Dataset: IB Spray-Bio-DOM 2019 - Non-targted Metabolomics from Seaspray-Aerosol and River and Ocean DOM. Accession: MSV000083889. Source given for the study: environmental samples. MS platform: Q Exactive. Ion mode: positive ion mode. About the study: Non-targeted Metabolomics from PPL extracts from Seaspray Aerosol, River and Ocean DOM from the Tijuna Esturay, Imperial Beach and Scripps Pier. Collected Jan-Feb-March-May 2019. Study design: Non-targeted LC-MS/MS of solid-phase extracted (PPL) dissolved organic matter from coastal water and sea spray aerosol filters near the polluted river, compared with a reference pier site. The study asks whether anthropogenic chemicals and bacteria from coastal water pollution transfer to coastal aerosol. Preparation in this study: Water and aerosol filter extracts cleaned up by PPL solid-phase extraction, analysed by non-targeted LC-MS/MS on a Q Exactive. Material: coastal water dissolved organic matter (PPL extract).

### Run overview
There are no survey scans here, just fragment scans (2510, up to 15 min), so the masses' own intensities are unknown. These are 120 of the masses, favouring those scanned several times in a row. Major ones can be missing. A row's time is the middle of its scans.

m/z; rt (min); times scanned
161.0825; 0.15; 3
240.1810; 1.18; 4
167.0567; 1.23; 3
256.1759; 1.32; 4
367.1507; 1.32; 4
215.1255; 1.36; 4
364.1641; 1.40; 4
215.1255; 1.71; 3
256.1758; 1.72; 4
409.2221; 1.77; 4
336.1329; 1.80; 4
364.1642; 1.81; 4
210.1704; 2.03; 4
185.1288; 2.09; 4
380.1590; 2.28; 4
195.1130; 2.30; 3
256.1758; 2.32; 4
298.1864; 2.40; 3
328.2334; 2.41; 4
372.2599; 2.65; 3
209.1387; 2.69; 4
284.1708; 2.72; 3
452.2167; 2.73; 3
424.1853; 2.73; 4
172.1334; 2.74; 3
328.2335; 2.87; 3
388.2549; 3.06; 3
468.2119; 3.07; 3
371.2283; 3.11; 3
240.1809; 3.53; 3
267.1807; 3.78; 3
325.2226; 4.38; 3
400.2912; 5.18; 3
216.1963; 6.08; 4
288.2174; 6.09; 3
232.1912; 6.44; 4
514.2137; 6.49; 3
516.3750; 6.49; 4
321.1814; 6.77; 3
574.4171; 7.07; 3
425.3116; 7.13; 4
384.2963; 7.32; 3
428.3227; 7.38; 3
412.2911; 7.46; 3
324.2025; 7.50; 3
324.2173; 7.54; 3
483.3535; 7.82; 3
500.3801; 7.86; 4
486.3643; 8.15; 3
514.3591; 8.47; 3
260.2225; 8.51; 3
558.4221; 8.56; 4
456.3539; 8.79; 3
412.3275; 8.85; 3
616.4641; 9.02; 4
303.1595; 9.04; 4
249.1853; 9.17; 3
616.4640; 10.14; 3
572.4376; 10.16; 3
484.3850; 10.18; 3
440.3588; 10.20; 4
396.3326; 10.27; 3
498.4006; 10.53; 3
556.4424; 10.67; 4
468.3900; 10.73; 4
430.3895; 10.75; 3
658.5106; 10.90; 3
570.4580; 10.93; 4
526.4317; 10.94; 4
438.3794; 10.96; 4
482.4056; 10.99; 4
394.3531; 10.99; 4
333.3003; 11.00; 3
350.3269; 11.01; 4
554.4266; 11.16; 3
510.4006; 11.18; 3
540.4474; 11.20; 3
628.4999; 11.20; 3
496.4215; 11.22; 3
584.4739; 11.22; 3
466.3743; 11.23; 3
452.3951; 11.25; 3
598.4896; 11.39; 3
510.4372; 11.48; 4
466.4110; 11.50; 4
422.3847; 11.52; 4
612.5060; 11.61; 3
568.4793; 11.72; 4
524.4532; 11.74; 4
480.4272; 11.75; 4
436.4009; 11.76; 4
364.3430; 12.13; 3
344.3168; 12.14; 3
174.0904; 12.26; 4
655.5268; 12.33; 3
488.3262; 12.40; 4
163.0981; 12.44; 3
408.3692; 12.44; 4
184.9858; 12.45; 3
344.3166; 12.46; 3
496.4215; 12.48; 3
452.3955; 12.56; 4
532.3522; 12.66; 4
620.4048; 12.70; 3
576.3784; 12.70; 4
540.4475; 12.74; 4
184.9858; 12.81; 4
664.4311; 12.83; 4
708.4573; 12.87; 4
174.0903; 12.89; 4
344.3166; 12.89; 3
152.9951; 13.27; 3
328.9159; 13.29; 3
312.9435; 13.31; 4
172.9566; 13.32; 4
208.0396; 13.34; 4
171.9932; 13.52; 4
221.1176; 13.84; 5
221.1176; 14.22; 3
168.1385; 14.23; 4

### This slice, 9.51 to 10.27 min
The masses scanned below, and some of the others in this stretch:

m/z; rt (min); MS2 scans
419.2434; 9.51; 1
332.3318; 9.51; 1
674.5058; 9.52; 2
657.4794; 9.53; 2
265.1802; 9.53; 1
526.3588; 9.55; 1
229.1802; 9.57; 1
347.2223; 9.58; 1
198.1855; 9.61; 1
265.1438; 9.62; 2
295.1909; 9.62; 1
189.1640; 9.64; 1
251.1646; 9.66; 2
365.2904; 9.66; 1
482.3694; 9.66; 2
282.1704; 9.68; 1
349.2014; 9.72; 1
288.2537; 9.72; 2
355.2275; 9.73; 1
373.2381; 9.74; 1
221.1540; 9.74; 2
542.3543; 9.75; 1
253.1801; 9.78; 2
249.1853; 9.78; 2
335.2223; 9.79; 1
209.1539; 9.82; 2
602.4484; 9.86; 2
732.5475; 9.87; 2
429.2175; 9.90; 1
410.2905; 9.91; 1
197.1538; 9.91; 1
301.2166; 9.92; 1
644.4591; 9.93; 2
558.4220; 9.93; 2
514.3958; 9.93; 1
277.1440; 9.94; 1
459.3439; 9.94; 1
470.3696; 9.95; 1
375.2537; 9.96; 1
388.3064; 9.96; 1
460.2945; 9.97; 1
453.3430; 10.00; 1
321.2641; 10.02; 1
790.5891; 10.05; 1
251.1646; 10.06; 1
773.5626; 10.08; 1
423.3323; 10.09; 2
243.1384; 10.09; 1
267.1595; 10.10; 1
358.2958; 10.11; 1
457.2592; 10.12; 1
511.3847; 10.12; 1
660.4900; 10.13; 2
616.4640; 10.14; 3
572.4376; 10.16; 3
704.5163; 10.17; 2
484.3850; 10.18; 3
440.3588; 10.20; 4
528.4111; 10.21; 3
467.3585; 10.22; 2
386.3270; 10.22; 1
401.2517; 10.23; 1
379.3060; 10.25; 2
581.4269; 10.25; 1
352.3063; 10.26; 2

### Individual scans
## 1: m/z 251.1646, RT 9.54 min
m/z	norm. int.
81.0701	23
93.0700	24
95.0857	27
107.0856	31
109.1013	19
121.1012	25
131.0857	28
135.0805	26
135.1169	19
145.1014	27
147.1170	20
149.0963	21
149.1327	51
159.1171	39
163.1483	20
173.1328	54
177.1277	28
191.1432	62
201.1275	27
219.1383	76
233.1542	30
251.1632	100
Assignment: Peaks explained: 219.1383 C14H19O2+, 191.1432 C13H19O+, 173.1328 C13H17+, 159.1171 C12H15+, 149.1327 C11H17+, 107.0856 C8H11+. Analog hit: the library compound | CC(C(=O)O)=C1CCC2(C)CCC(=O)C(C)C2C1=O | [M+H]+ | delta -13.9793 | +H2 -O. (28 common, 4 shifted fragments) That gives C15H22O3 ([M+H]+). The formula is firmer than the structure.

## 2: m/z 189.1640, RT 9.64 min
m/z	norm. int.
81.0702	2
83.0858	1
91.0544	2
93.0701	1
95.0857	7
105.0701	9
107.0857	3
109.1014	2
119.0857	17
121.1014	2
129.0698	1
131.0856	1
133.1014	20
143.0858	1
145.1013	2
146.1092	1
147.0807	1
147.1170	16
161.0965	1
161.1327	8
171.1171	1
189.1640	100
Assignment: Peaks explained: 161.1327 C12H17+, 147.1170 C11H15+, 119.0857 C9H11+, 107.0857 C8H11+, 105.0701 C8H9+, 95.0857 C7H11+. Composition C14H21+; not identified further. Estimated probability 1.00.

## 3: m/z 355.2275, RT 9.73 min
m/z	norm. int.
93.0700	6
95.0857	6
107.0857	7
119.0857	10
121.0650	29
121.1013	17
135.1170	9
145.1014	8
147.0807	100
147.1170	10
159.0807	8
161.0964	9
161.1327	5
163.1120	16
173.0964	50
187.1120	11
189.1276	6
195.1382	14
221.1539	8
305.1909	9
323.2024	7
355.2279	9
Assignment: Assigned product ions: 173.0964 C12H13O+, 147.0807 C10H11O+. Composition C23H31O3+; not identified further. Estimated probability 1.00.

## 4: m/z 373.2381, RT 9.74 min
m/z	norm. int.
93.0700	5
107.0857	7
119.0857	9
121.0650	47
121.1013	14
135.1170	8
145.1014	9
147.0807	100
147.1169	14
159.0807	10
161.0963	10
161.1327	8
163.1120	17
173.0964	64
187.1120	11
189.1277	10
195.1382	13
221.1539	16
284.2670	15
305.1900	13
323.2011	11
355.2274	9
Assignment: Assigned ions: 173.0964 C12H13O+, 147.0807 C10H11O+, 121.0650 C8H9O+. Composition C23H33O4+; not identified further. Estimated probability 1.00. Class: Steroids and steroid derivatives.

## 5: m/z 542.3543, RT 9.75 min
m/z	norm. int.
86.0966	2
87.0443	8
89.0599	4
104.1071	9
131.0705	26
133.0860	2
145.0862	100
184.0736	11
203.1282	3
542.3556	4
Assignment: Likely formula C25H48O11 ([M+NH4]+, ion C25H52NO11+). This scan alone may not settle the call. Estimated probability 0.89.

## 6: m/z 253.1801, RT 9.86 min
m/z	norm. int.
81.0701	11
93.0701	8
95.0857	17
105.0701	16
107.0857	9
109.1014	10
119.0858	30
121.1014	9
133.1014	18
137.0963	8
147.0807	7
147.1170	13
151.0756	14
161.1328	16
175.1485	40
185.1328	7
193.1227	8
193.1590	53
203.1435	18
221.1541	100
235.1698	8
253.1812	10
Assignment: Peaks explained: 221.1541 C14H21O2+, 203.1435 C14H19O+, 193.1590 C13H21O+, 175.1485 C13H19+, 119.0858 C9H11+, 95.0857 C7H11+. Level 3: related to the [M+H]+ ion of 3,4-Dimethyl-5-pentyl-2-furanpropanoic acid, CCCCCc1oc(CCC(=O)O)c(C)c1C, with +CH2 (+14.0157 Da). (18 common, 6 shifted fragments) That gives C15H24O3 ([M+H]+). Reads as one more CH2 (methylated form or homolog). The link is tentative.

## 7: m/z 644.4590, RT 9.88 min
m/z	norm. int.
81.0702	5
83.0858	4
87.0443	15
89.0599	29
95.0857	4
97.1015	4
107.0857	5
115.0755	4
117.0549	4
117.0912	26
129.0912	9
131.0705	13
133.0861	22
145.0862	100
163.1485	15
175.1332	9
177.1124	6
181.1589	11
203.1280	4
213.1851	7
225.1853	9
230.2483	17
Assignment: Fragment formulas: 230.2483 C14H32NO+, 163.1485 C12H19+, 145.0862 C7H13O3+, 117.0912 C6H13O2+, 89.0599 C4H9O2+, 87.0443 C4H7O2+. Likely formula C31H62O12 ([M+NH4]+, ion C31H66NO12+). Estimated probability 0.99.

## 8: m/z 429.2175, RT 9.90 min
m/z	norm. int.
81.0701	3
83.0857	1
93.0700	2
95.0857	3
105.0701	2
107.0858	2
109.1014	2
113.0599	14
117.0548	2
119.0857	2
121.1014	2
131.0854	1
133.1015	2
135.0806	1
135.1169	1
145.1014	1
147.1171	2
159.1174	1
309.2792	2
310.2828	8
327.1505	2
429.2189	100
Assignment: Low-mass fragments fit 119.0857 C9H11+, 113.0599 C6H9O2+, 107.0858 C8H11+, 95.0857 C7H11+, 81.0701 C6H9+. No confident formula. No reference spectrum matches.

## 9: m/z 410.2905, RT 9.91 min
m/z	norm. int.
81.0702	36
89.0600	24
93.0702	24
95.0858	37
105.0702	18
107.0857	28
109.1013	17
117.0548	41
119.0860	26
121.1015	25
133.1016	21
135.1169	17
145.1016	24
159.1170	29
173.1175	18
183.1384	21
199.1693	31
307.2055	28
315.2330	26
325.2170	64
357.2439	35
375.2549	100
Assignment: Fragment formulas: 325.2170 C22H29O2+, 117.0548 C5H9O3+. Likely formula C23H36O5 ([M+NH4]+, ion C23H40NO5+). Estimated probability 0.94.

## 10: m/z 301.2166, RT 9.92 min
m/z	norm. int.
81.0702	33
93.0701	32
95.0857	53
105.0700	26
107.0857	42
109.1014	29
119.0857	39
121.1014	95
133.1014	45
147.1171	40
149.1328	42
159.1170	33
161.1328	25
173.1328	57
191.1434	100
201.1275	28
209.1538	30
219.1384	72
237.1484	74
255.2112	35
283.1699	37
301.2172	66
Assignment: Assigned product ions: 191.1434 C13H19O+, 121.1014 C9H13+. Composition C20H29O2+; not identified further. Estimated probability 1.00.

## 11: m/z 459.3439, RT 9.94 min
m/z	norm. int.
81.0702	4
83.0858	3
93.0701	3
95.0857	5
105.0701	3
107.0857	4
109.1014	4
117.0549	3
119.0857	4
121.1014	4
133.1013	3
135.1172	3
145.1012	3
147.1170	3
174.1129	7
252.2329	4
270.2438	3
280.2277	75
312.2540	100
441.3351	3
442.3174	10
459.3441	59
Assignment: Fragment formulas: 312.2540 C18H34NO3+, 280.2277 C17H30NO2+. Best ion formula, uncertain: C24H47N2O6+. Estimated probability 0.84.

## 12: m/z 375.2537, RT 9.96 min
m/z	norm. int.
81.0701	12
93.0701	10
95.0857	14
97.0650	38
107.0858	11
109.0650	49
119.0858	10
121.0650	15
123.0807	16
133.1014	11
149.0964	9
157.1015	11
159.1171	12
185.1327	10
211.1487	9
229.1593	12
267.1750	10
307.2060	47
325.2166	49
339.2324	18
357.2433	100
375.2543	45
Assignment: Comes out with scan 9, and together they fit one molecule, C23H36O5, as [M+NH4]+ there and [M+H-H2O]+ here. The ion is then C23H35O4+.

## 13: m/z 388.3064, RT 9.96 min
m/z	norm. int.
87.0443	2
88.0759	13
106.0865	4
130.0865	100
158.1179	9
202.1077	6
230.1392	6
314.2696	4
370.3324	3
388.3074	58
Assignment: Fragments: 158.1179 C8H16NO2+, 130.0865 C6H12NO2+, 88.0759 C4H10NO+. Best ion formula, uncertain: C21H42NO5+. Estimated probability 0.90.

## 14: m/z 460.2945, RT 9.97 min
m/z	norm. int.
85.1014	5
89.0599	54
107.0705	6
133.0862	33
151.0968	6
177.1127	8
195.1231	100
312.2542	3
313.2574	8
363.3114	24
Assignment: Fragments: 195.1231 C8H19O5+, 89.0599 C4H9O2+. [M+NH4]+ of C20H42O8S; probably CCCCCCCCCCCCOCCOCCOCCOCCOS(=O)(=O)O or a near isomer. Estimated probability 0.74.

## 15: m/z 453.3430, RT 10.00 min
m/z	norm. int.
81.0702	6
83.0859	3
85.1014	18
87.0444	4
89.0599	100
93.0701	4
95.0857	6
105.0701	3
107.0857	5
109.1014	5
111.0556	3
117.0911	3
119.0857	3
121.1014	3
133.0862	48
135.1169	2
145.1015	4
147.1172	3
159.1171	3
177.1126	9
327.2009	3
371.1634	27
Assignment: Fragment formulas: 177.1126 C8H17O4+, 89.0599 C4H9O2+, 85.1014 C6H13+, 81.0702 C6H9+. Tentatively CCCCCCCCCOCCOCCOCCOCCOCCOCCOCCO or a related isomer (C23H48O8, [M+H]+). Estimated probability 0.50.
Ranked candidates for C23H48O8 [M+H]+: CCCCCCCCCOCCOCCOCCOCCOCCOCCOCCO (20%); other (80%)

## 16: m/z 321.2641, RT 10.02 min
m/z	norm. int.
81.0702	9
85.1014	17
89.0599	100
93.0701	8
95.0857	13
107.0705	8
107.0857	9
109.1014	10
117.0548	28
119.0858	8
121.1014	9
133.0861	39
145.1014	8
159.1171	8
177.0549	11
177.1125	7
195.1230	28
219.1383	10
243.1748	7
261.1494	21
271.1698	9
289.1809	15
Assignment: Fragment formulas: 195.1230 C8H19O5+, 117.0548 C5H9O3+, 85.1014 C6H13+. Likely formula C17H36O5 ([M+H]+, ion C17H37O5+). Estimated probability 0.95.
Ranked candidates for C17H36O5 [M+H]+: 2-[2-[2-(2-nonoxyethoxy)ethoxy]ethoxy]ethanol, CCCCCCCCCOCCOCCOCCOCCO (19%); other (81%)

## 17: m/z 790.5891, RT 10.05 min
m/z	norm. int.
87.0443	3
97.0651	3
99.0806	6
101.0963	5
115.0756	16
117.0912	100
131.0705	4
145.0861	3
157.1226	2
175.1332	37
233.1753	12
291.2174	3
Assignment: Assigned ions: 175.1332 C9H19O3+, 117.0912 C6H13O2+, 115.0756 C6H11O2+. Likely CC(O)COC(C)COC(C)COC(C)COC(C)COC(C)COC(C)COC(C)COC(C)COC(C)COC(C)COC(C)COC(C)CO (C39H80O14, [M+NH4]+). Estimated probability 0.76. Class: Organooxygen compounds.
Ranked candidates for C39H80O14 [M+NH4]+: CC(O)COC(C)COC(C)COC(C)COC(C)COC(C)COC(C)COC(C)COC(C)COC(C)COC(C)COC(C)COC(C)CO (76%); other (24%)

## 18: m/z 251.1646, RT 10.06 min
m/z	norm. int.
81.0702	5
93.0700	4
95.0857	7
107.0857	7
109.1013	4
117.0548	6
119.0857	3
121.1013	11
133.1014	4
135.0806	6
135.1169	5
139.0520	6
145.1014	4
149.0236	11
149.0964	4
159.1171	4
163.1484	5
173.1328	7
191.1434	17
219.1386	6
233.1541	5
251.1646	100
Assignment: Neutral losses: H2O to 233.1541, CH4O to 219.1386, C2H4O2 to 191.1434. Assigned product ions: 191.1434 C13H19O+, 173.1328 C13H17+, 121.1013 C9H13+, 95.0857 C7H11+. Likely formula C15H22O3 ([M+H]+, ion C15H23O3+). Estimated probability 0.85.

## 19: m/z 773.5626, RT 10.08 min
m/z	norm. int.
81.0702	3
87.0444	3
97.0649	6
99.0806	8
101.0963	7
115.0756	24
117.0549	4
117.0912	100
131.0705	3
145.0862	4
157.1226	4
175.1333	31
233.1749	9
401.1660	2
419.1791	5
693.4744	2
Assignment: Appears at about the same time as scan 17, and together they fit one molecule, C39H80O14, as [M+NH4]+ there and [M+H]+ here. Assigned ions: 175.1333 C9H19O3+, 117.0912 C6H13O2+. Tentatively CC(O)COC(C)COC(C)COC(C)COC(C)COC(C)COC(C)COC(C)COC(C)COC(C)COC(C)COC(C)COC(C)CO (C39H80O14, [M+H]+). Estimated probability 0.64.
Ranked candidates for C39H80O14 [M+H]+: CC(O)COC(C)COC(C)COC(C)COC(C)COC(C)COC(C)COC(C)COC(C)COC(C)COC(C)COC(C)COC(C)CO (64%); other (36%)

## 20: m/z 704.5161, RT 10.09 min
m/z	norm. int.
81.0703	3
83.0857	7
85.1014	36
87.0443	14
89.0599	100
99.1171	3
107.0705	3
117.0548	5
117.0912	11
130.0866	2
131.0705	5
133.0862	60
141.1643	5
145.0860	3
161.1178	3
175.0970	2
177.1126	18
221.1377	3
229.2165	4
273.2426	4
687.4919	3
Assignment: Tentatively CCCCCCCCCCOCCOCCOCCOCCOCCOCCOCCOCCOCCOCCOCCOCCO or a related isomer (C34H70O13, [M+NH4]+). Estimated probability 0.53. Class: Organooxygen compounds.

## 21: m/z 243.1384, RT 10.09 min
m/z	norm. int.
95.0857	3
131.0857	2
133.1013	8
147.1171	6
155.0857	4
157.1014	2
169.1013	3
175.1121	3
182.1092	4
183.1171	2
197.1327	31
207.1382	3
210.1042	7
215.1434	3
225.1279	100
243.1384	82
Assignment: Assigned product ions: 225.1279 C16H17O+, 197.1327 C15H17+, 155.0857 C12H11+, 147.1171 C11H15+. Composition C16H19O2+; not identified further. Estimated probability 1.00.

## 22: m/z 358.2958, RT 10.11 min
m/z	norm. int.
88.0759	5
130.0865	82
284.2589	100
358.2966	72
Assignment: Assigned ions: 284.2589 C17H34NO2+, 130.0865 C6H12NO2+, 88.0759 C4H10NO+. Composition C20H40NO4+; not identified further. Estimated probability 1.00.

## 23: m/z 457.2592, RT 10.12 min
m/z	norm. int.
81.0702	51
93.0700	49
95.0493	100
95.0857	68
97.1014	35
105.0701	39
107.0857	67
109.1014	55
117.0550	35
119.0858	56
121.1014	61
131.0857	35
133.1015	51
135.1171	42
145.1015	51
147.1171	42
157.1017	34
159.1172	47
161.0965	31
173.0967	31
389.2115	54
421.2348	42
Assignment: Low-mass fragments fit 121.1014 C9H13+, 119.0858 C9H11+, 107.0857 C8H11+, 95.0857 C7H11+, 95.0493 C6H7O+. Formula candidates: C27H37O6+ 0.90. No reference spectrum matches. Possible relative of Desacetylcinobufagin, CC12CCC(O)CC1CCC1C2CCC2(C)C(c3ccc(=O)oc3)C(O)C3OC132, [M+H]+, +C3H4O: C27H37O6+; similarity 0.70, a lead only.

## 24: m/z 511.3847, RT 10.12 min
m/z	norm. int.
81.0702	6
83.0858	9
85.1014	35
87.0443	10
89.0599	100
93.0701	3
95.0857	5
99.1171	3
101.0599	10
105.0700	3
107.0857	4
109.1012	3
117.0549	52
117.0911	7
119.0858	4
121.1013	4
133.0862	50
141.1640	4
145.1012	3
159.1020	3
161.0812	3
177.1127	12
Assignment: Peaks explained: 117.0549 C5H9O3+, 89.0599 C4H9O2+, 85.1014 C6H13+. Best ion formula, uncertain: C26H55O9+. Estimated probability 0.64.
Ranked candidates for C26H54O9 [M+H]+: CCCCCCCCCCOCCOCCOCCOCCOCCOCCOCCOCCO (32%); CC(C)CCCCCCCOCCOCCOCCOCCOCCOCCOCCOCCO (3%); other (65%)

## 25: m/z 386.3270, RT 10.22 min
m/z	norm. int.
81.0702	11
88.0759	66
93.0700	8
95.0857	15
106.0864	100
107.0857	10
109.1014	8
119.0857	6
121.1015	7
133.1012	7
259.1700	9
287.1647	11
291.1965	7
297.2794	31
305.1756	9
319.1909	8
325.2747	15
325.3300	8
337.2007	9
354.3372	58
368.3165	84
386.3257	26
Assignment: Assigned ions: 368.3165 C22H42NO3+, 297.2794 C19H37O2+, 106.0864 C4H12NO2+, 88.0759 C4H10NO+. Composition C22H44NO4+; not identified further. Estimated probability 1.00.

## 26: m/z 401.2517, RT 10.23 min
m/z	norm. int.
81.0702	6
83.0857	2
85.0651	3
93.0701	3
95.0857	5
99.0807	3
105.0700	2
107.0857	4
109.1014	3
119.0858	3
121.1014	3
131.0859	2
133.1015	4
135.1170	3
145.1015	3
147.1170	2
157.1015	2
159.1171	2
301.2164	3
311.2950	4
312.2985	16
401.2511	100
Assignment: Likely formula C19H38O7 ([M+Na]+, ion C19H38NaO7+). This ion alone may not settle the call. Estimated probability 0.92.

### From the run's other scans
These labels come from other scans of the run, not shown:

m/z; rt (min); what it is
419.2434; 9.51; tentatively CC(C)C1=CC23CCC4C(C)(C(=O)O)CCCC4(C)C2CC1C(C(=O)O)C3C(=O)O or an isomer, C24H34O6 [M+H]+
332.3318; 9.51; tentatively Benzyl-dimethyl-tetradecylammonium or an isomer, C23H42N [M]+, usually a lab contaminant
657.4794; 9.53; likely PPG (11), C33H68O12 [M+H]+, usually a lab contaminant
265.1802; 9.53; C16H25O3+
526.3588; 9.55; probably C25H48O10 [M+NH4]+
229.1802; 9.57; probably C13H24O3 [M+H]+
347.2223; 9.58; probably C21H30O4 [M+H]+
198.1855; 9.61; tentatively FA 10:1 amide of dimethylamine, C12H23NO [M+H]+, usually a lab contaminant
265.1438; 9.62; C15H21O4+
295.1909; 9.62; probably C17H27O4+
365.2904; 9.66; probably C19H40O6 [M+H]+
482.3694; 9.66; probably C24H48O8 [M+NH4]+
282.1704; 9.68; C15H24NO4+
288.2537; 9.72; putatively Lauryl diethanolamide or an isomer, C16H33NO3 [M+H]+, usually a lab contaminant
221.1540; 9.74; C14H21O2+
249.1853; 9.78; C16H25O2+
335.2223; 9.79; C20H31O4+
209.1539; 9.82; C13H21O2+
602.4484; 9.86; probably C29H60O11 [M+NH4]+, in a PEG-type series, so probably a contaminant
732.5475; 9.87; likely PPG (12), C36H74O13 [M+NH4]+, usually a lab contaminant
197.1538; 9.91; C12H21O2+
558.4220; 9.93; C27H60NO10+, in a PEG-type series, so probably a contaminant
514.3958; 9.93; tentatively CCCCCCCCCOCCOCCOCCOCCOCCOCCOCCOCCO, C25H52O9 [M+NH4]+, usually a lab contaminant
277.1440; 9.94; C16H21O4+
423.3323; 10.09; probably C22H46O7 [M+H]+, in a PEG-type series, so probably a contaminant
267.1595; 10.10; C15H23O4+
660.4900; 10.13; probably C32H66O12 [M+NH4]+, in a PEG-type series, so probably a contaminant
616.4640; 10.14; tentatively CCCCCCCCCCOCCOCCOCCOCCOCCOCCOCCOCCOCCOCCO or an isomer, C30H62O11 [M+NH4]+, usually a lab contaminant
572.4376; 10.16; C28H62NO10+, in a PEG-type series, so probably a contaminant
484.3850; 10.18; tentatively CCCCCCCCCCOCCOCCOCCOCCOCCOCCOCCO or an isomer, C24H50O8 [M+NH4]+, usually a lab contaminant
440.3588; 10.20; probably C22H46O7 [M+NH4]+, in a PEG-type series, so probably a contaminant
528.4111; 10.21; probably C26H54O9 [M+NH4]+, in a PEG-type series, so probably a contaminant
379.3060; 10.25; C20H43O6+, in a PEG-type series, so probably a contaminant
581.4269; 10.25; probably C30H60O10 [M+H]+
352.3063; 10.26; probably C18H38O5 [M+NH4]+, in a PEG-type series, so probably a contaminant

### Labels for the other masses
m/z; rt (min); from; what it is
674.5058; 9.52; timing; probably [M+NH4]+ of the molecule that gives 657.4794 (likely PPG (11)), usually a lab contaminant
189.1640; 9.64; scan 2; C14H21+
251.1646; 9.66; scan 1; probably C15H22O3 [M+H]+
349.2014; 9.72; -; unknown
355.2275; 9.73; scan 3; C23H31O3+
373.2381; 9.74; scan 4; C23H33O4+
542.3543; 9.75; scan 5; probably C25H48O11 [M+NH4]+
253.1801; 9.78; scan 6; probably C15H24O3 [M+H]+
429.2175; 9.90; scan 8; unknown
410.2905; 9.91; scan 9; probably C23H36O5 [M+NH4]+
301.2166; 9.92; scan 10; C20H29O2+
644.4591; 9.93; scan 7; probably C31H62O12 [M+NH4]+
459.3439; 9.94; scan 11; tentatively C24H47N2O6+
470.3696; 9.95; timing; probably [M+NH4]+ of the molecule that gives 453.3430 (tentatively CCCCCCCCCOCCOCCOCCOCCOCCOCCOCCO or an isomer), usually a lab contaminant
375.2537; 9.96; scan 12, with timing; probably [M+H-H2O]+ of the molecule that gives 410.2905 (C23H36O5)
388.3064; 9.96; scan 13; tentatively C21H42NO5+
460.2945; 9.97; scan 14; likely CCCCCCCCCCCCOCCOCCOCCOCCOS(=O)(=O)O or an isomer, C20H42O8S [M+NH4]+, usually a lab contaminant
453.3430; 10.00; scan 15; tentatively CCCCCCCCCOCCOCCOCCOCCOCCOCCOCCO or an isomer, C23H48O8 [M+H]+, usually a lab contaminant
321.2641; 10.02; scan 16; probably C17H36O5 [M+H]+
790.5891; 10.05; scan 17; likely CC(O)COC(C)COC(C)COC(C)COC(C)COC(C)COC(C)COC(C)COC(C)COC(C)COC(C)COC(C)COC(C)CO, C39H80O14 [M+NH4]+, usually a lab contaminant
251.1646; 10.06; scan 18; probably C15H22O3 [M+H]+
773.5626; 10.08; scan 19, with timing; probably [M+H]+ of the molecule that gives 790.5891 (C39H80O14), usually a lab contaminant
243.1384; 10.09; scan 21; C16H19O2+
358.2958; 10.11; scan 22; C20H40NO4+
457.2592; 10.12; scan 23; unknown
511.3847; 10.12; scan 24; tentatively C26H55O9+, in a PEG-type series, so probably a contaminant
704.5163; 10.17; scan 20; tentatively CCCCCCCCCCOCCOCCOCCOCCOCCOCCOCCOCCOCCOCCOCCOCCO or an isomer, C34H70O13 [M+NH4]+, usually a lab contaminant
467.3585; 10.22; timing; probably [M+H]+ of the molecule that gives 484.3850 (tentatively CCCCCCCCCCOCCOCCOCCOCCOCCOCCOCCO or an isomer), usually a lab contaminant
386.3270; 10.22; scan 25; C22H44NO4+
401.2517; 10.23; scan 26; probably C19H38O7 [M+Na]+

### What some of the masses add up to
- At 9.53 min, 2 masses probably come from one molecule, likely PPG (11) (C33H68O12), usually a lab contaminant: 657.4794 [M+H]+ and 674.5058 [M+NH4]+.
- At 9.91 min, 2 masses probably come from one molecule, C23H36O5: 410.2905 [M+NH4]+ and 375.2537 [M+H-H2O]+.
- At 10.00 min, 2 masses probably come from one molecule, tentatively CCCCCCCCCOCCOCCOCCOCCOCCOCCOCCO or an isomer (C23H48O8), usually a lab contaminant: 453.3430 [M+H]+ and 470.3696 [M+NH4]+.
- At 10.05 min, 2 masses probably come from one molecule, likely CC(O)COC(C)COC(C)COC(C)COC(C)COC(C)COC(C)COC(C)COC(C)COC(C)COC(C)COC(C)COC(C)CO (C39H80O14), usually a lab contaminant: 790.5891 [M+NH4]+ and 773.5626 [M+H]+.
- At 10.18 min, 2 masses probably come from one molecule, tentatively CCCCCCCCCCOCCOCCOCCOCCOCCOCCOCCO or an isomer (C24H50O8), usually a lab contaminant: 484.3850 [M+NH4]+ and 467.3585 [M+H]+.